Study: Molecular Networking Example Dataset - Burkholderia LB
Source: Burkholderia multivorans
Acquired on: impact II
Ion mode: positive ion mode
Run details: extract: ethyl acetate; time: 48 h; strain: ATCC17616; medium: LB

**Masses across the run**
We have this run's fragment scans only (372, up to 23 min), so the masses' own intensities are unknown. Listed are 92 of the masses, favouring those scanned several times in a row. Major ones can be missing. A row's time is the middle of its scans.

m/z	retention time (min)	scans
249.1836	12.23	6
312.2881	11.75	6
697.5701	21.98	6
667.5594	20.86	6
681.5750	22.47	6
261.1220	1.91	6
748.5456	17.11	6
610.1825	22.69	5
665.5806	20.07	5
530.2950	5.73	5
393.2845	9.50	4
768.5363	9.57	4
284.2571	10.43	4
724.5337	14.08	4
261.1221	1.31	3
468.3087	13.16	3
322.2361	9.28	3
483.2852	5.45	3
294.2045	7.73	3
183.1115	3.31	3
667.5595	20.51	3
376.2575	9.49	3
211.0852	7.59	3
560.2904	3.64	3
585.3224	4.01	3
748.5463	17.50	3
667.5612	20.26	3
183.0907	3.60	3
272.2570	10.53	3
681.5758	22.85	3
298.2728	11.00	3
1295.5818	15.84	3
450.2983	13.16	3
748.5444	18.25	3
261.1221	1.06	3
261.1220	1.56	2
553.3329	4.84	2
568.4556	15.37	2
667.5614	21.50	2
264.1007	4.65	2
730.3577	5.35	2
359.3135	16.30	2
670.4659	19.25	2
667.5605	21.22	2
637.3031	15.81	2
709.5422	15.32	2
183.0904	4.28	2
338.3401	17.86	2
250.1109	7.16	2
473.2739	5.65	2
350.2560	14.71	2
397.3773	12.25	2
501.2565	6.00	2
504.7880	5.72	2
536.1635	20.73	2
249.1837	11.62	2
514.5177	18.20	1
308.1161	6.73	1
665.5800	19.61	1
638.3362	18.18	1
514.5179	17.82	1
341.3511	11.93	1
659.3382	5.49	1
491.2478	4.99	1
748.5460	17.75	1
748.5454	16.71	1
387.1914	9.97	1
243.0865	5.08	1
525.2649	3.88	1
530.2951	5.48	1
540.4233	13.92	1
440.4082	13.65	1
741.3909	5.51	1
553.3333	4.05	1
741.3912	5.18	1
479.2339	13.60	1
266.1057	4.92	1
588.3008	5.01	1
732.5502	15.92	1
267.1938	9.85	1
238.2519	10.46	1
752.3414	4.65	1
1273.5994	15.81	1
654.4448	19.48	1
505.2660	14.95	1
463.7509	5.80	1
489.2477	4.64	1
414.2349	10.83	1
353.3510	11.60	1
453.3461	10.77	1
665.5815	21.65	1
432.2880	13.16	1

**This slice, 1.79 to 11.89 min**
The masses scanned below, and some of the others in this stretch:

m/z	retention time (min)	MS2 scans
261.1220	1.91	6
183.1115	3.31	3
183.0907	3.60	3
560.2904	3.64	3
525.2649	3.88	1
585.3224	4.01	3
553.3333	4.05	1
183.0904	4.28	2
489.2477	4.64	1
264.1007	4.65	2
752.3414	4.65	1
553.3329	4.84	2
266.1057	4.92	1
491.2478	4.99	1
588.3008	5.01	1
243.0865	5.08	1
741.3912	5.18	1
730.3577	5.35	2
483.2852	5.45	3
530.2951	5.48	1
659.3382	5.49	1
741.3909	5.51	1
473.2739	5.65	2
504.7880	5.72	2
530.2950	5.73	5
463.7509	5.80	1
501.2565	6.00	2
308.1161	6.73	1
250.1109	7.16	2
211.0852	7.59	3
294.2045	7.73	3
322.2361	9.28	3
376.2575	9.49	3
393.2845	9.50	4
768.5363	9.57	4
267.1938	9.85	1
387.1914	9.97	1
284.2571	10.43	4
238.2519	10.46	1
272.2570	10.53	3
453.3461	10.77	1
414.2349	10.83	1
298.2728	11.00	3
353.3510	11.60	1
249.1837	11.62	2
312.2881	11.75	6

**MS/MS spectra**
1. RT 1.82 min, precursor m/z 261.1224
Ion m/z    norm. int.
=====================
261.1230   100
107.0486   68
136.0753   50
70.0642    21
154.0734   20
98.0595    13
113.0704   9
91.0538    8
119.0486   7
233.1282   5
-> Neutral formula C14H16N2O3 ([M+H]+); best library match cyclo(tyrosyl-prolyl), SMILES O=C1C(Cc2ccc(O)cc2)N=C(O)C2CCCN12. Compound class: Organic acids and derivatives / Carboxylic acids and derivatives.
Peaks:
70.0642: C4H8N+ pyrrolinium (proline/pyrrolidine immonium)
91.0538: C7H7+ benzyl/tropylium
98.0595: C5H8NO+
107.0486: C7H7O+ hydroxybenzyl
113.0704: C5H9N2O+
119.0486: C8H7O+
136.0753: C8H10NO+ tyrosine immonium
233.1282: C13H17N2O2+ (loss of CO)
261.1230: precursor

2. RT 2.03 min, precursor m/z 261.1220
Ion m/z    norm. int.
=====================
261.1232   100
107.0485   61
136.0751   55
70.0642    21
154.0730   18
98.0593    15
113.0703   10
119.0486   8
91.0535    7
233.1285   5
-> [M+H]+, C14H16N2O3, O=C1C(Cc2ccc(O)cc2)N=C(O)C2CCCN12, cyclo(tyrosyl-prolyl) [level 2]. Class: Carboxylic acids and derivatives.
Peaks:
70.0642: C4H8N+ pyrrolinium (proline/pyrrolidine immonium)
91.0535: C7H7+ benzyl/tropylium
98.0593: C5H8NO+
107.0485: C7H7O+ hydroxybenzyl
113.0703: C5H9N2O+
119.0486: C8H7O+
136.0751: C8H10NO+ tyrosine immonium
233.1285: C13H17N2O2+ (loss of CO)
261.1232: precursor

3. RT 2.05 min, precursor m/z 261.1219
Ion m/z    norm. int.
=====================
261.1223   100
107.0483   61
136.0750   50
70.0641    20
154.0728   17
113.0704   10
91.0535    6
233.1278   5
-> Level 3: C14H16N2O3 | [M+H]+ | cyclo(tyrosyl-prolyl) or isomer | O=C1C(Cc2ccc(O)cc2)N=C(O)C2CCCN12. Belongs to Organic acids and derivatives / Carboxylic acids and derivatives.
Peaks:
70.0641: C4H8N+
91.0535: C7H7+
107.0483: C7H7O+
113.0704: C5H9N2O+
136.0750: C8H10NO+
233.1278: C13H17N2O2+ (loss of CO)
261.1223: precursor

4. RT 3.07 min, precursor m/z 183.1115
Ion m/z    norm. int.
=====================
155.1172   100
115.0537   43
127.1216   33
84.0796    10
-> Tentative composition C9H15N2O2+. (p = 0.51).
Peaks:
84.0796: C5H10N+ (loss of C4H5NO2)
127.1216: C7H15N2+ (loss of C2O2)
155.1172: C8H15N2O+ (loss of CO)

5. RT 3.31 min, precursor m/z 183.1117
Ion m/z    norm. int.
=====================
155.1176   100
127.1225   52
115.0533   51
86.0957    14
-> Tentative composition C9H15N2O2+. (p = 0.51).
Peaks:
86.0957: C5H12N+ (loss of C4H3NO2)
127.1225: C7H15N2+ (loss of C2O2)
155.1176: C8H15N2O+ (loss of CO)

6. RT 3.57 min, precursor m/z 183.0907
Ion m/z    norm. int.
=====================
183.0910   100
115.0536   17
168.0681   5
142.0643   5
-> Best structure, with high confidence: Harman, Cc1nccc2c1[nH]c1ccccc12 (C12H10N2, [M+H]+). (p = 0.92). Class: Harmala alkaloids.
Peaks:
115.0536: C9H7+ (loss of C3H4N2)
142.0643: C10H8N+ (loss of C2H3N)
183.0910: precursor
Possible structures for C12H10N2 [M+H]+ (probability):
Harman, Cc1nccc2c1[nH]c1ccccc12, p=92%
none of these, p=8%

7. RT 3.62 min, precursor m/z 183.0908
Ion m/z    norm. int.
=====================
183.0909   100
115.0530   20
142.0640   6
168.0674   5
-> Best structure, with high confidence: Harman, Cc1nccc2c1[nH]c1ccccc12 (C12H10N2, [M+H]+). (p = 0.92). Class: Harmala alkaloids.
Peaks:
115.0530: C9H7+ (loss of C3H4N2)
142.0640: C10H8N+ (loss of C2H3N)
183.0909: precursor
Possible structures for C12H10N2 [M+H]+ (probability):
Harman, Cc1nccc2c1[nH]c1ccccc12, p=92%
none of these, p=8%

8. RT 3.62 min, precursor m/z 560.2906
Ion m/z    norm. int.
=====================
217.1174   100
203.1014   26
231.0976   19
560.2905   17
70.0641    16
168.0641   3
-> Tentative composition C24H42N5O10+. (p = 0.74). Class: Polypeptides.
Peaks:
70.0641: C4H8N+
203.1014: C8H15N2O4+
217.1174: C9H17N2O4+
231.0976: C9H15N2O5+
560.2905: precursor

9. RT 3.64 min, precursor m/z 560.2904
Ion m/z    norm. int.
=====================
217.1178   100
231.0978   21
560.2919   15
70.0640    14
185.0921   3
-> Tentative composition C24H42N5O10+. (p = 0.74). Class: Polypeptides.
Peaks:
70.0640: C4H8N+
217.1178: C9H17N2O4+
231.0978: C9H15N2O5+
560.2919: precursor

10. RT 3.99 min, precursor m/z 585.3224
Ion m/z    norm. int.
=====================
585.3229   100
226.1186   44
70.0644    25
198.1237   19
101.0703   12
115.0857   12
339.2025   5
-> [M+H]+ of C26H44N6O9; a weak lead is CC(C)CC(NC(=O)C(CCC(N)=O)NC(=O)C1CCCN1C(=O)C(N)C(C)C)C(=O)NC(CCC(=O)O)C(=O)O or something close to it. (p = 0.52). Class: Polypeptides.
Peaks:
70.0644: C4H8N+
101.0703: C4H9N2O+
115.0857: C5H11N2O+
198.1237: C9H16N3O2+
226.1186: C10H16N3O3+
585.3229: precursor
Possible structures for C26H44N6O9 [M+H]+ (probability):
CC(C)CC(NC(=O)C(CCC(N)=O)NC(=O)C1CCCN1C(=O)C(N)C(C)C)C(=O)NC(CCC(=O)O)C(=O)O, p=11%
none of these, p=89%

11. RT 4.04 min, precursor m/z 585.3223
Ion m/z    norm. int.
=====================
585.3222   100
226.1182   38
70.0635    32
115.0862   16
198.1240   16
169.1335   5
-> Tentative composition C26H45N6O9+. (p = 0.84).
Peaks:
70.0635: C4H8N+
115.0862: C5H11N2O+
169.1335: C9H17N2O+
198.1240: C9H16N3O2+
226.1182: C10H16N3O3+
585.3222: precursor

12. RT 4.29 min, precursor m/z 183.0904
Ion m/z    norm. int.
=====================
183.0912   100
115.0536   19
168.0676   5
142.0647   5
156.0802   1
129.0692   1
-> Best structure, with high confidence: Harman, Cc1nccc2c1[nH]c1ccccc12 (C12H10N2, [M+H]+). (p = 0.92). Class: Harmala alkaloids.
Peaks:
115.0536: C9H7+ (loss of C3H4N2)
142.0647: C10H8N+ (loss of C2H3N)
156.0802: C11H10N+ (loss of HCN)
183.0912: precursor
Possible structures for C12H10N2 [M+H]+ (probability):
Harman, Cc1nccc2c1[nH]c1ccccc12, p=92%
none of these, p=8%

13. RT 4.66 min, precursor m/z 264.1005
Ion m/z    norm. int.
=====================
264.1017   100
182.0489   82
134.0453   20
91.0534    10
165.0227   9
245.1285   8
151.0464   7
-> Tentative formulas, best first: C9H18N3O4S+, score 0.16.

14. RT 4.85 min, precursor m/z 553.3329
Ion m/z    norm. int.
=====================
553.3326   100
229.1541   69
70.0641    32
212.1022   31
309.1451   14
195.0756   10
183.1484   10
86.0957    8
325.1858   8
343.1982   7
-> Ion C26H45N6O7+, likely [M+H]+ of C26H44N6O7; structure open. (p = 0.96).
Peaks:
70.0641: C4H8N+
86.0957: C5H12N+
183.1484: C10H19N2O+
195.0756: C9H11N2O3+
212.1022: C9H14N3O3+
229.1541: C11H21N2O3+
309.1451: C15H21N2O5+
325.1858: C15H25N4O4+
553.3326: precursor

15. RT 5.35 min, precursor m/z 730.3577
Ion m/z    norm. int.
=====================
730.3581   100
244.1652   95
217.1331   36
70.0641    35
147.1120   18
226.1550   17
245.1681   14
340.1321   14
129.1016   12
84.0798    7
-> Ion C35H52N7O8S+, likely [M+H]+ of C35H51N7O8S; structure open. (p = 0.98). Class: Carboxylic acids and derivatives.
Peaks:
70.0641: C4H8N+
84.0798: C5H10N+
129.1016: C6H13N2O+
147.1120: C6H15N2O2+
217.1331: C13H17N2O+
226.1550: C11H20N3O2+
244.1652: C11H22N3O3+
730.3581: precursor

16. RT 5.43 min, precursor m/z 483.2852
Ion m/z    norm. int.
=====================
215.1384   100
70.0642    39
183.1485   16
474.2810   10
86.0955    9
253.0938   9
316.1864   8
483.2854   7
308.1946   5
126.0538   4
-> Low-mass fragments fit 86.0955 C5H12N+, 70.0642 C4H8N+.

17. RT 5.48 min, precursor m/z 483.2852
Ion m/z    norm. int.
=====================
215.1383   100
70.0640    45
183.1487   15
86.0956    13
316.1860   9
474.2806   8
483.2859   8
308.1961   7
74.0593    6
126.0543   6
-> Low-mass fragments fit 86.0956 C5H12N+, 74.0593 C3H8NO+, 70.0640 C4H8N+.

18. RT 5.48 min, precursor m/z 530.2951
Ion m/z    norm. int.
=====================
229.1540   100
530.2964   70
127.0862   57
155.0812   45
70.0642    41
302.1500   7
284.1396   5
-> Ion C27H40N5O6+, likely [M+H]+ of C27H39N5O6; structure open. (p = 0.98). Class: Polypeptides.
Peaks:
70.0642: C4H8N+
127.0862: C6H11N2O+
155.0812: C7H11N2O2+
229.1540: C11H21N2O3+
284.1396: C16H18N3O2+
302.1500: C16H20N3O3+
530.2964: precursor
Possible structures for C27H39N5O6 [M+H]+ (probability):
CCC(C)C(NC(=O)C1CCCN1C(=O)C(Cc1ccccc1)NC(=O)C1CCCN1C(=O)CN)C(=O)O, p=49%
CC(C)CC(NC(=O)C1CCCN1C(=O)C(Cc1ccccc1)NC(=O)C1CCCN1C(=O)CN)C(=O)O, p=21%
none of these, p=30%

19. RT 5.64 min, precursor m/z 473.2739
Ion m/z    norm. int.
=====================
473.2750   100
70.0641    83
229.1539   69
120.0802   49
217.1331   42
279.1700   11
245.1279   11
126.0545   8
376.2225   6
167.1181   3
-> Ion C25H37N4O5+, likely [M+H]+ of C25H36N4O5; structure open. (p = 0.93). Class: Polypeptides.
Peaks:
70.0641: C4H8N+
120.0802: C8H10N+
126.0545: C6H8NO2+
217.1331: C13H17N2O+
229.1539: C11H21N2O3+
245.1279: C14H17N2O2+
279.1700: C15H23N2O3+
376.2225: C20H30N3O4+ (loss of C5H7NO)
473.2750: precursor
Possible structures for C25H36N4O5 [M+H]+ (probability):
CCC(C)C(NC(=O)C1CCCN1C(=O)C(Cc1ccccc1)NC(=O)C1CCCN1)C(=O)O (in silico), p=16%
CC(C)CC(NC(=O)C1CCCN1C(=O)C(Cc1ccccc1)NC(=O)C1CCCN1)C(=O)O (in silico), p=5%
none of these, p=79%

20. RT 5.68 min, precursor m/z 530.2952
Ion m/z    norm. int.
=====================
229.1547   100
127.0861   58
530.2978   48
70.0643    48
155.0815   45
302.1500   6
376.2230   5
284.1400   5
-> Ion C27H40N5O6+, likely [M+H]+ of C27H39N5O6; structure open. (p = 0.99). Class: Polypeptides.
Peaks:
70.0643: C4H8N+
127.0861: C6H11N2O+
155.0815: C7H11N2O2+
229.1547: C11H21N2O3+
302.1500: C16H20N3O3+
530.2978: precursor
Possible structures for C27H39N5O6 [M+H]+ (probability):
CCC(C)C(NC(=O)C1CCCN1C(=O)C(Cc1ccccc1)NC(=O)C1CCCN1C(=O)CN)C(=O)O, p=49%
CC(C)CC(NC(=O)C1CCCN1C(=O)C(Cc1ccccc1)NC(=O)C1CCCN1C(=O)CN)C(=O)O, p=21%
none of these, p=30%

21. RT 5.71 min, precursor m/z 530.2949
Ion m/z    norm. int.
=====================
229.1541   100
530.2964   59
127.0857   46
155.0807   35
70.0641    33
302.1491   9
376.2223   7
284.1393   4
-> Ion C27H40N5O6+, likely [M+H]+ of C27H39N5O6; structure open. (p = 0.99). Class: Polypeptides.
Peaks:
70.0641: C4H8N+
127.0857: C6H11N2O+
155.0807: C7H11N2O2+
229.1541: C11H21N2O3+
284.1393: C16H18N3O2+
302.1491: C16H20N3O3+
530.2964: precursor
Possible structures for C27H39N5O6 [M+H]+ (probability):
CCC(C)C(NC(=O)C1CCCN1C(=O)C(Cc1ccccc1)NC(=O)C1CCCN1C(=O)CN)C(=O)O, p=49%
CC(C)CC(NC(=O)C1CCCN1C(=O)C(Cc1ccccc1)NC(=O)C1CCCN1C(=O)CN)C(=O)O, p=21%
none of these, p=30%

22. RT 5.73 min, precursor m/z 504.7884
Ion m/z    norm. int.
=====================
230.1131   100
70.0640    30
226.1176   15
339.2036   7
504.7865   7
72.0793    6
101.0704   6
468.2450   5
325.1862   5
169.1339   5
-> Low-mass fragments fit 101.0704 C4H9N2O+, 72.0793 C4H10N+, 70.0640 C4H8N+.

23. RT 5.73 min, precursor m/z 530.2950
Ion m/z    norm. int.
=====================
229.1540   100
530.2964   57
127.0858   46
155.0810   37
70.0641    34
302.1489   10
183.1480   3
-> Ion C27H40N5O6+, likely [M+H]+ of C27H39N5O6; structure open. (p = 0.98). Class: Polypeptides.
Peaks:
70.0641: C4H8N+
127.0858: C6H11N2O+
155.0810: C7H11N2O2+
229.1540: C11H21N2O3+
302.1489: C16H20N3O3+
530.2964: precursor
Possible structures for C27H39N5O6 [M+H]+ (probability):
CCC(C)C(NC(=O)C1CCCN1C(=O)C(Cc1ccccc1)NC(=O)C1CCCN1C(=O)CN)C(=O)O, p=49%
CC(C)CC(NC(=O)C1CCCN1C(=O)C(Cc1ccccc1)NC(=O)C1CCCN1C(=O)CN)C(=O)O, p=21%
none of these, p=30%

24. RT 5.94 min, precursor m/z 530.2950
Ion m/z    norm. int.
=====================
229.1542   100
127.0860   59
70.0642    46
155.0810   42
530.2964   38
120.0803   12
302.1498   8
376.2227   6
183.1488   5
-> Ion C27H40N5O6+, likely [M+H]+ of C27H39N5O6; structure open. (p = 0.99). Class: Polypeptides.
Peaks:
70.0642: C4H8N+
120.0803: C8H10N+
127.0860: C6H11N2O+
155.0810: C7H11N2O2+
183.1488: C10H19N2O+
229.1542: C11H21N2O3+
302.1498: C16H20N3O3+
530.2964: precursor
Possible structures for C27H39N5O6 [M+H]+ (probability):
CCC(C)C(NC(=O)C1CCCN1C(=O)C(Cc1ccccc1)NC(=O)C1CCCN1C(=O)CN)C(=O)O, p=49%
CC(C)CC(NC(=O)C1CCCN1C(=O)C(Cc1ccccc1)NC(=O)C1CCCN1C(=O)CN)C(=O)O, p=21%
none of these, p=30%

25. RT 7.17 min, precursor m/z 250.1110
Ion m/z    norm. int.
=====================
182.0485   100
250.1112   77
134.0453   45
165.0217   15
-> Ion C11H16N5S+, likely [M+H]+ of C11H15N5S; structure open. (p = 0.97). Class: Imidazopyrimidines.
Peaks:
134.0453: C5H4N5+
165.0217: C6H5N4S+ (loss of C5H11N)
182.0485: C6H8N5S+ (loss of C5H8)
250.1112: precursor
Possible structures for C11H15N5S [M+H]+ (probability):
N-(3-methylbut-2-enyl)-2-methylsulfanyl-7H-purin-6-amine, CSc1nc(NCC=C(C)C)c2[nH]cnc2n1, p=34%
none of these, p=66%

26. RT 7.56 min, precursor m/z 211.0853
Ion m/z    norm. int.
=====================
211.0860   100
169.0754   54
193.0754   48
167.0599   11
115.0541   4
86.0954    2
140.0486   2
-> [M+H]+ of C13H10N2O, probably 1-acetyl beta carboline, CC(=O)c1nccc2c1[nH]c1ccccc12. (p = 0.74).
Peaks:
115.0541: C9H7+ (loss of C4H4N2O)
167.0599: C11H7N2+ (loss of C2H4O)
169.0754: C11H9N2+ (loss of C2H2O)
193.0754: C13H9N2+ (loss of H2O)
211.0860: precursor
Possible structures for C13H10N2O [M+H]+ (probability):
1-acetyl beta carboline, CC(=O)c1nccc2c1[nH]c1ccccc12, p=74%
1-(3H-benzo[e]benzimidazol-2-yl)ethanone, CC(=O)c1nc2c(ccc3ccccc32)[nH]1, p=5%
none of these, p=21%

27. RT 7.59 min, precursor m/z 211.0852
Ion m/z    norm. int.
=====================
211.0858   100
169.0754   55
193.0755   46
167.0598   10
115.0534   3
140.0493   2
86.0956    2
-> [M+H]+ of C13H10N2O, probably 1-acetyl beta carboline, CC(=O)c1nccc2c1[nH]c1ccccc12. (p = 0.74).
Peaks:
115.0534: C9H7+ (loss of C4H4N2O)
167.0598: C11H7N2+ (loss of C2H4O)
169.0754: C11H9N2+ (loss of C2H2O)
193.0755: C13H9N2+ (loss of H2O)
211.0858: precursor
Possible structures for C13H10N2O [M+H]+ (probability):
1-acetyl beta carboline, CC(=O)c1nccc2c1[nH]c1ccccc12, p=74%
1-(3H-benzo[e]benzimidazol-2-yl)ethanone, CC(=O)c1nc2c(ccc3ccccc32)[nH]1, p=5%
none of these, p=21%

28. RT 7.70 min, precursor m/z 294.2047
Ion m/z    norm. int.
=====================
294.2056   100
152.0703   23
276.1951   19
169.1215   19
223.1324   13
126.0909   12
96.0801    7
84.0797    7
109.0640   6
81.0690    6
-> Ion C17H28NO3+, likely [M+H]+ of C17H27NO3; structure open. (p = 0.90).
Peaks:
81.0690: C6H9+
84.0797: C5H10N+
96.0801: C6H10N+
109.0640: C7H9O+
126.0909: C7H12NO+
152.0703: C8H10NO2+
169.1215: C10H17O2+
223.1324: C13H19O3+ (loss of C4H9N)
276.1951: C17H26NO2+ (loss of H2O)
294.2056: precursor

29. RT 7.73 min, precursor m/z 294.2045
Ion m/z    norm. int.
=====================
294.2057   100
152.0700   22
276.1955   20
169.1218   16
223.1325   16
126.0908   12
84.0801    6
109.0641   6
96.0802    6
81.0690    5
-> Composition C17H28NO3+; not identified further. (p = 1.00).
Peaks:
81.0690: C6H9+
84.0801: C5H10N+
96.0802: C6H10N+
109.0641: C7H9O+
126.0908: C7H12NO+
152.0700: C8H10NO2+
169.1218: C10H17O2+
223.1325: C13H19O3+ (loss of C4H9N)
276.1955: C17H26NO2+ (loss of H2O)
294.2057: precursor

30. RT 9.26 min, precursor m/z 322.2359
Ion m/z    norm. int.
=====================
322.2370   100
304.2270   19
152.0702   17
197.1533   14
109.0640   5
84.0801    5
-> Ion C19H32NO3+, likely [M+H]+ of C19H31NO3; structure open. (p = 0.89).
Peaks:
84.0801: C5H10N+
109.0640: C7H9O+
152.0702: C8H10NO2+
197.1533: C12H21O2+
304.2270: C19H30NO2+ (loss of H2O)
322.2370: precursor

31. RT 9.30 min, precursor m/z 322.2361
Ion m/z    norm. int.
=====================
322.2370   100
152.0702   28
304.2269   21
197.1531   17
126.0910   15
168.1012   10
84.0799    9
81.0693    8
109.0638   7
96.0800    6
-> Ion C19H32NO3+, likely [M+H]+ of C19H31NO3; structure open. (p = 0.73).
Peaks:
81.0693: C6H9+
84.0799: C5H10N+
96.0800: C6H10N+
109.0638: C7H9O+
126.0910: C7H12NO+
152.0702: C8H10NO2+
168.1012: C9H14NO2+
197.1531: C12H21O2+
304.2269: C19H30NO2+ (loss of H2O)
322.2370: precursor

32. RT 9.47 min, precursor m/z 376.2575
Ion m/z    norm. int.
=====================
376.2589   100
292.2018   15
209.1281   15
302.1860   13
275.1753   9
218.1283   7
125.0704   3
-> [M+H]+ of C21H33N3O3; best candidate, uncertain: CC(C)(C)C(=O)Nc1cc(NC(=O)C(C)(C)C)cc(NC(=O)C(C)(C)C)c1. (p = 0.68). Class: Benzene and substituted derivatives.
Peaks:
125.0704: C6H9N2O+
209.1281: C11H17N2O2+
218.1283: C12H16N3O+
275.1753: C16H23N2O2+
292.2018: C16H26N3O2+ (loss of C5H8O)
302.1860: C17H24N3O2+ (loss of C4H10O)
376.2589: precursor
Possible structures for C21H33N3O3 [M+H]+ (probability):
CC(C)(C)C(=O)Nc1cc(NC(=O)C(C)(C)C)cc(NC(=O)C(C)(C)C)c1, p=68%
none of these, p=32%

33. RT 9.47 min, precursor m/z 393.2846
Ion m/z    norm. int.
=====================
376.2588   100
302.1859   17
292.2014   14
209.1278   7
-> Elutes with scan 32, and together they fit one molecule, C21H33N3O3, as [M+H]+ there and [M+NH4]+ here. [M+NH4]+ of C21H33N3O3; best candidate, uncertain: CC(C)(C)C(=O)Nc1cc(NC(=O)C(C)(C)C)cc(NC(=O)C(C)(C)C)c1. (p = 0.65). Class: Benzene and substituted derivatives.
Peaks:
209.1278: C11H17N2O2+
292.2014: C16H26N3O2+
376.2588: C21H34N3O3+ (loss of NH3)
Possible structures for C21H33N3O3 [M+NH4]+ (probability):
CC(C)(C)C(=O)Nc1cc(NC(=O)C(C)(C)C)cc(NC(=O)C(C)(C)C)c1, p=65%
N-[3,5-bis(2-methylbutanoylamino)phenyl]-2-methylbutanamide, CCC(C)C(=O)Nc1cc(NC(=O)C(C)CC)cc(NC(=O)C(C)CC)c1, p=5%
none of these, p=30%

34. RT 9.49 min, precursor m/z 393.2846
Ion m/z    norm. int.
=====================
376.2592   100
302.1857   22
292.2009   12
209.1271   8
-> Elutes with scan 32, and the two masses fit one molecule, C21H33N3O3, as [M+H]+ there and [M+NH4]+ here. [M+NH4]+ of C21H33N3O3; best candidate, uncertain: CC(C)(C)C(=O)Nc1cc(NC(=O)C(C)(C)C)cc(NC(=O)C(C)(C)C)c1. (p = 0.65). Class: Benzene and substituted derivatives.
Peaks:
209.1271: C11H17N2O2+
292.2009: C16H26N3O2+
376.2592: C21H34N3O3+ (loss of NH3)
Possible structures for C21H33N3O3 [M+NH4]+ (probability):
CC(C)(C)C(=O)Nc1cc(NC(=O)C(C)(C)C)cc(NC(=O)C(C)(C)C)c1, p=65%
N-[3,5-bis(2-methylbutanoylamino)phenyl]-2-methylbutanamide, CCC(C)C(=O)Nc1cc(NC(=O)C(C)CC)cc(NC(=O)C(C)CC)c1, p=5%
none of these, p=30%

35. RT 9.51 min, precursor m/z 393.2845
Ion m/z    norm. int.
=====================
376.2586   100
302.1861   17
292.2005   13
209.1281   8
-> Appears at about the same time as scan 32, and together they fit one molecule, C21H33N3O3, as [M+H]+ there and [M+NH4]+ here. [M+NH4]+ of C21H33N3O3; best candidate, uncertain: CC(C)(C)C(=O)Nc1cc(NC(=O)C(C)(C)C)cc(NC(=O)C(C)(C)C)c1. (p = 0.65). Class: Benzene and substituted derivatives.
Peaks:
209.1281: C11H17N2O2+
292.2005: C16H26N3O2+
376.2586: C21H34N3O3+ (loss of NH3)
Possible structures for C21H33N3O3 [M+NH4]+ (probability):
CC(C)(C)C(=O)Nc1cc(NC(=O)C(C)(C)C)cc(NC(=O)C(C)(C)C)c1, p=65%
N-[3,5-bis(2-methylbutanoylamino)phenyl]-2-methylbutanamide, CCC(C)C(=O)Nc1cc(NC(=O)C(C)CC)cc(NC(=O)C(C)CC)c1, p=5%
none of these, p=30%

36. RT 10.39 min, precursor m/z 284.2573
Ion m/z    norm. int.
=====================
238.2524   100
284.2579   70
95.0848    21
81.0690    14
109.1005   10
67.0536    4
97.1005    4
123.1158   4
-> Ion C17H34NO2+, likely [M+H]+ of C17H33NO2; structure open. (p = 0.95).
Peaks:
67.0536: C5H7+
81.0690: C6H9+
95.0848: C7H11+
109.1005: C8H13+
238.2524: C16H32N+ (loss of CH2O2)
284.2579: precursor
Possible structures for C17H33NO2 [M+H]+ (probability):
CCCCCCCCCCCC1CCCC(C(=O)O)N1 (in silico), p=9%
CCCCCCC=CCCCCCCCC(N)C(=O)O (in silico), p=8%
5-dodecylpyrrolidine-2-carboxylic acid, CCCCCCCCCCCCC1CCC(C(=O)O)N1, p=8%
none of these, p=75%

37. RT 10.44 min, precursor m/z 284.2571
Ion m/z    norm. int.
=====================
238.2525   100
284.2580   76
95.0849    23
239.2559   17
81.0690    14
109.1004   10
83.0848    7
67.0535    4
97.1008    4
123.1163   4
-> Ion C17H34NO2+, likely [M+H]+ of C17H33NO2; structure open. (p = 0.96).
Peaks:
67.0535: C5H7+
81.0690: C6H9+
83.0848: C6H11+
95.0849: C7H11+
97.1008: C7H13+
109.1004: C8H13+
238.2525: C16H32N+ (loss of CH2O2)
284.2580: precursor
Possible structures for C17H33NO2 [M+H]+ (probability):
CCCCCCCCCCCC1CCCC(C(=O)O)N1 (in silico), p=9%
CCCCCCC=CCCCCCCCC(N)C(=O)O (in silico), p=8%
5-dodecylpyrrolidine-2-carboxylic acid, CCCCCCCCCCCCC1CCC(C(=O)O)N1, p=8%
none of these, p=75%

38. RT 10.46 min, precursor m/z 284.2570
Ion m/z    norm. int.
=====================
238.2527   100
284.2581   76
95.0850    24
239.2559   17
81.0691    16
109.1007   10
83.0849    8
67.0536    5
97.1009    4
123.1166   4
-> Ion C17H34NO2+, likely [M+H]+ of C17H33NO2; structure open. (p = 0.96).
Peaks:
67.0536: C5H7+
81.0691: C6H9+
83.0849: C6H11+
95.0850: C7H11+
97.1009: C7H13+
109.1007: C8H13+
238.2527: C16H32N+ (loss of CH2O2)
284.2581: precursor
Possible structures for C17H33NO2 [M+H]+ (probability):
CCCCCCCCCCCC1CCCC(C(=O)O)N1 (in silico), p=9%
CCCCCCC=CCCCCCCCC(N)C(=O)O (in silico), p=8%
5-dodecylpyrrolidine-2-carboxylic acid, CCCCCCCCCCCCC1CCC(C(=O)O)N1, p=8%
none of these, p=75%

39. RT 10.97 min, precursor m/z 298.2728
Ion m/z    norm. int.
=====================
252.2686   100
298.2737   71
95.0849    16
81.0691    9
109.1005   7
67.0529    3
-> Ion C18H36NO2+, likely [M+H]+ of C18H35NO2; structure open. (p = 0.94).
Peaks:
81.0691: C6H9+
95.0849: C7H11+
109.1005: C8H13+
252.2686: C17H34N+ (loss of CH2O2)
298.2737: precursor
Possible structures for C18H35NO2 [M+H]+ (probability):
2-aminooctadec-9-enoic acid, CCCCCCCCC=CCCCCCCC(N)C(=O)O, p=41%
6-dodecylpiperidine-2-carboxylic acid, CCCCCCCCCCCCC1CCCC(C(=O)O)N1, p=6%
none of these, p=53%

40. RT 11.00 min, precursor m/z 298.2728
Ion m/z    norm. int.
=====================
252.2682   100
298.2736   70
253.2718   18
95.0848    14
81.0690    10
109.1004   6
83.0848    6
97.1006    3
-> Ion C18H36NO2+, likely [M+H]+ of C18H35NO2; structure open. (p = 0.95).
Peaks:
81.0690: C6H9+
83.0848: C6H11+
95.0848: C7H11+
109.1004: C8H13+
252.2682: C17H34N+ (loss of CH2O2)
298.2736: precursor
Possible structures for C18H35NO2 [M+H]+ (probability):
2-aminooctadec-9-enoic acid, CCCCCCCCC=CCCCCCCC(N)C(=O)O, p=41%
6-dodecylpiperidine-2-carboxylic acid, CCCCCCCCCCCCC1CCCC(C(=O)O)N1, p=6%
none of these, p=53%

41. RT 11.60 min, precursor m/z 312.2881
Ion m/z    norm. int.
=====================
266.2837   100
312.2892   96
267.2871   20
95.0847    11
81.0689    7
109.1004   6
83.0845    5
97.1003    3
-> Ion C19H38NO2+, likely [M+H]+ of C19H37NO2; structure open. (p = 0.96). Class: Carboxylic acids and derivatives.
Peaks:
81.0689: C6H9+
83.0845: C6H11+
95.0847: C7H11+
109.1004: C8H13+
266.2837: C18H36N+ (loss of CH2O2)
312.2892: precursor

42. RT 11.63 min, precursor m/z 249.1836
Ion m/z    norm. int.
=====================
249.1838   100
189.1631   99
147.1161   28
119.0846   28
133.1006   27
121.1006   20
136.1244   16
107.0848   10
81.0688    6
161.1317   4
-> Composition C16H25O2+; not identified further. (p = 1.00).
Peaks:
81.0688: C6H9+
107.0848: C8H11+
119.0846: C9H11+
121.1006: C9H13+
133.1006: C10H13+
147.1161: C11H15+
161.1317: C12H17+ (loss of C4H8O2)
189.1631: C14H21+ (loss of C2H4O2)
249.1838: precursor

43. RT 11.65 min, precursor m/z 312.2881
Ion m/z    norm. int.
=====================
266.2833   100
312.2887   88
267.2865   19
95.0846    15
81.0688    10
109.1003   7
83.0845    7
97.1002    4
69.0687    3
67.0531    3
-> Ion C19H38NO2+, likely [M+H]+ of C19H37NO2; structure open. (p = 0.96). Class: Carboxylic acids and derivatives.
Peaks:
81.0688: C6H9+
83.0845: C6H11+
95.0846: C7H11+
97.1002: C7H13+
109.1003: C8H13+
266.2833: C18H36N+ (loss of CH2O2)
312.2887: precursor

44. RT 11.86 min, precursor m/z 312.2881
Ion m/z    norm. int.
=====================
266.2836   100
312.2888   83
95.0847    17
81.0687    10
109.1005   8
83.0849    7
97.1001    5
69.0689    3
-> Ion C19H38NO2+, likely [M+H]+ of C19H37NO2; structure open. (p = 0.95). Class: Carboxylic acids and derivatives.
Peaks:
81.0687: C6H9+
83.0849: C6H11+
95.0847: C7H11+
97.1001: C7H13+
109.1005: C8H13+
266.2836: C18H36N+ (loss of CH2O2)
312.2888: precursor

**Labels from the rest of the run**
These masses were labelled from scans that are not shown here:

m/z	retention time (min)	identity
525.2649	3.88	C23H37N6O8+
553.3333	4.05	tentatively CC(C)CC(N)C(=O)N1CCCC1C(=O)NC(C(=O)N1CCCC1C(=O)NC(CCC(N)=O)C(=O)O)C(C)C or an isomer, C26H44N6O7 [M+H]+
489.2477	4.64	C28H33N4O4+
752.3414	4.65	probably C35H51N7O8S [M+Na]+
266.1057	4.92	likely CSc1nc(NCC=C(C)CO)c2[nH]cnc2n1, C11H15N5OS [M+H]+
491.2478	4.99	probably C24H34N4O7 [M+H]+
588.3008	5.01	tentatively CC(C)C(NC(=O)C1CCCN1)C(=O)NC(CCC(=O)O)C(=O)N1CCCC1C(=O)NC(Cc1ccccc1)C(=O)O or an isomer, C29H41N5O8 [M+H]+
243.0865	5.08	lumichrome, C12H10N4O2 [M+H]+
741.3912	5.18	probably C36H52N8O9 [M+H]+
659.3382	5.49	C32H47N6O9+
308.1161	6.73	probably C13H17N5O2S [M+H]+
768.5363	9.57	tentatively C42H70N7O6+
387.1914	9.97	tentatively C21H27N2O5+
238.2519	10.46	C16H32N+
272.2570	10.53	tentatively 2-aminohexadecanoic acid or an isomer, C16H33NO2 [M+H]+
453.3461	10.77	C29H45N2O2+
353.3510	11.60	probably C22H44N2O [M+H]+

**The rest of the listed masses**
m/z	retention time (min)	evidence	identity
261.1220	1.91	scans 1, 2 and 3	putatively cyclo(tyrosyl-prolyl), C14H16N2O3 [M+H]+
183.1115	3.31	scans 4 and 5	tentatively C9H15N2O2+
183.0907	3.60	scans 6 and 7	Harman, C12H10N2 [M+H]+
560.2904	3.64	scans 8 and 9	tentatively C24H42N5O10+
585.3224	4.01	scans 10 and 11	tentatively CC(C)CC(NC(=O)C(CCC(N)=O)NC(=O)C1CCCN1C(=O)C(N)C(C)C)C(=O)NC(CCC(=O)O)C(=O)O or an isomer, C26H44N6O9 [M+H]+
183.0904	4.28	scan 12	Harman, C12H10N2 [M+H]+
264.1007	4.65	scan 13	no label
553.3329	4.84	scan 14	probably C26H44N6O7 [M+H]+
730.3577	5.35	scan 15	probably C35H51N7O8S [M+H]+
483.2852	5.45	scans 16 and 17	no label
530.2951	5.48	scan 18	probably C27H39N5O6 [M+H]+
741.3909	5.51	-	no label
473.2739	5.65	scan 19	probably C25H36N4O5 [M+H]+
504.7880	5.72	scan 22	no label
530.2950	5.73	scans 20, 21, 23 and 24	probably C27H39N5O6 [M+H]+
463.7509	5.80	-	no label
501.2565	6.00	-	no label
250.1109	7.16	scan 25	probably C11H15N5S [M+H]+
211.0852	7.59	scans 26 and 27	likely 1-acetyl beta carboline, C13H10N2O [M+H]+
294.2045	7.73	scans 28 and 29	probably C17H27NO3 [M+H]+
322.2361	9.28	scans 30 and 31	probably C19H31NO3 [M+H]+
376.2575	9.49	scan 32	tentatively CC(C)(C)C(=O)Nc1cc(NC(=O)C(C)(C)C)cc(NC(=O)C(C)(C)C)c1, C21H33N3O3 [M+H]+, usually a lab contaminant
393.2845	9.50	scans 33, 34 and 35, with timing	probably [M+NH4]+ of the molecule that gives 376.2575 (C21H33N3O3), usually a lab contaminant
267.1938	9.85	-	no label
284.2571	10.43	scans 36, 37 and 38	probably C17H33NO2 [M+H]+
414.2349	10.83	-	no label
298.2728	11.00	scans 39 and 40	probably C18H35NO2 [M+H]+
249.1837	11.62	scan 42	C16H25O2+
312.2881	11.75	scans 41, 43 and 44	probably C19H37NO2 [M+H]+

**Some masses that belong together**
- At 9.49 min, 2 masses probably come from one molecule, tentatively CC(C)(C)C(=O)Nc1cc(NC(=O)C(C)(C)C)cc(NC(=O)C(C)(C)C)c1 (C21H33N3O3), usually a lab contaminant: 376.2575 [M+H]+ and 393.2845 [M+NH4]+.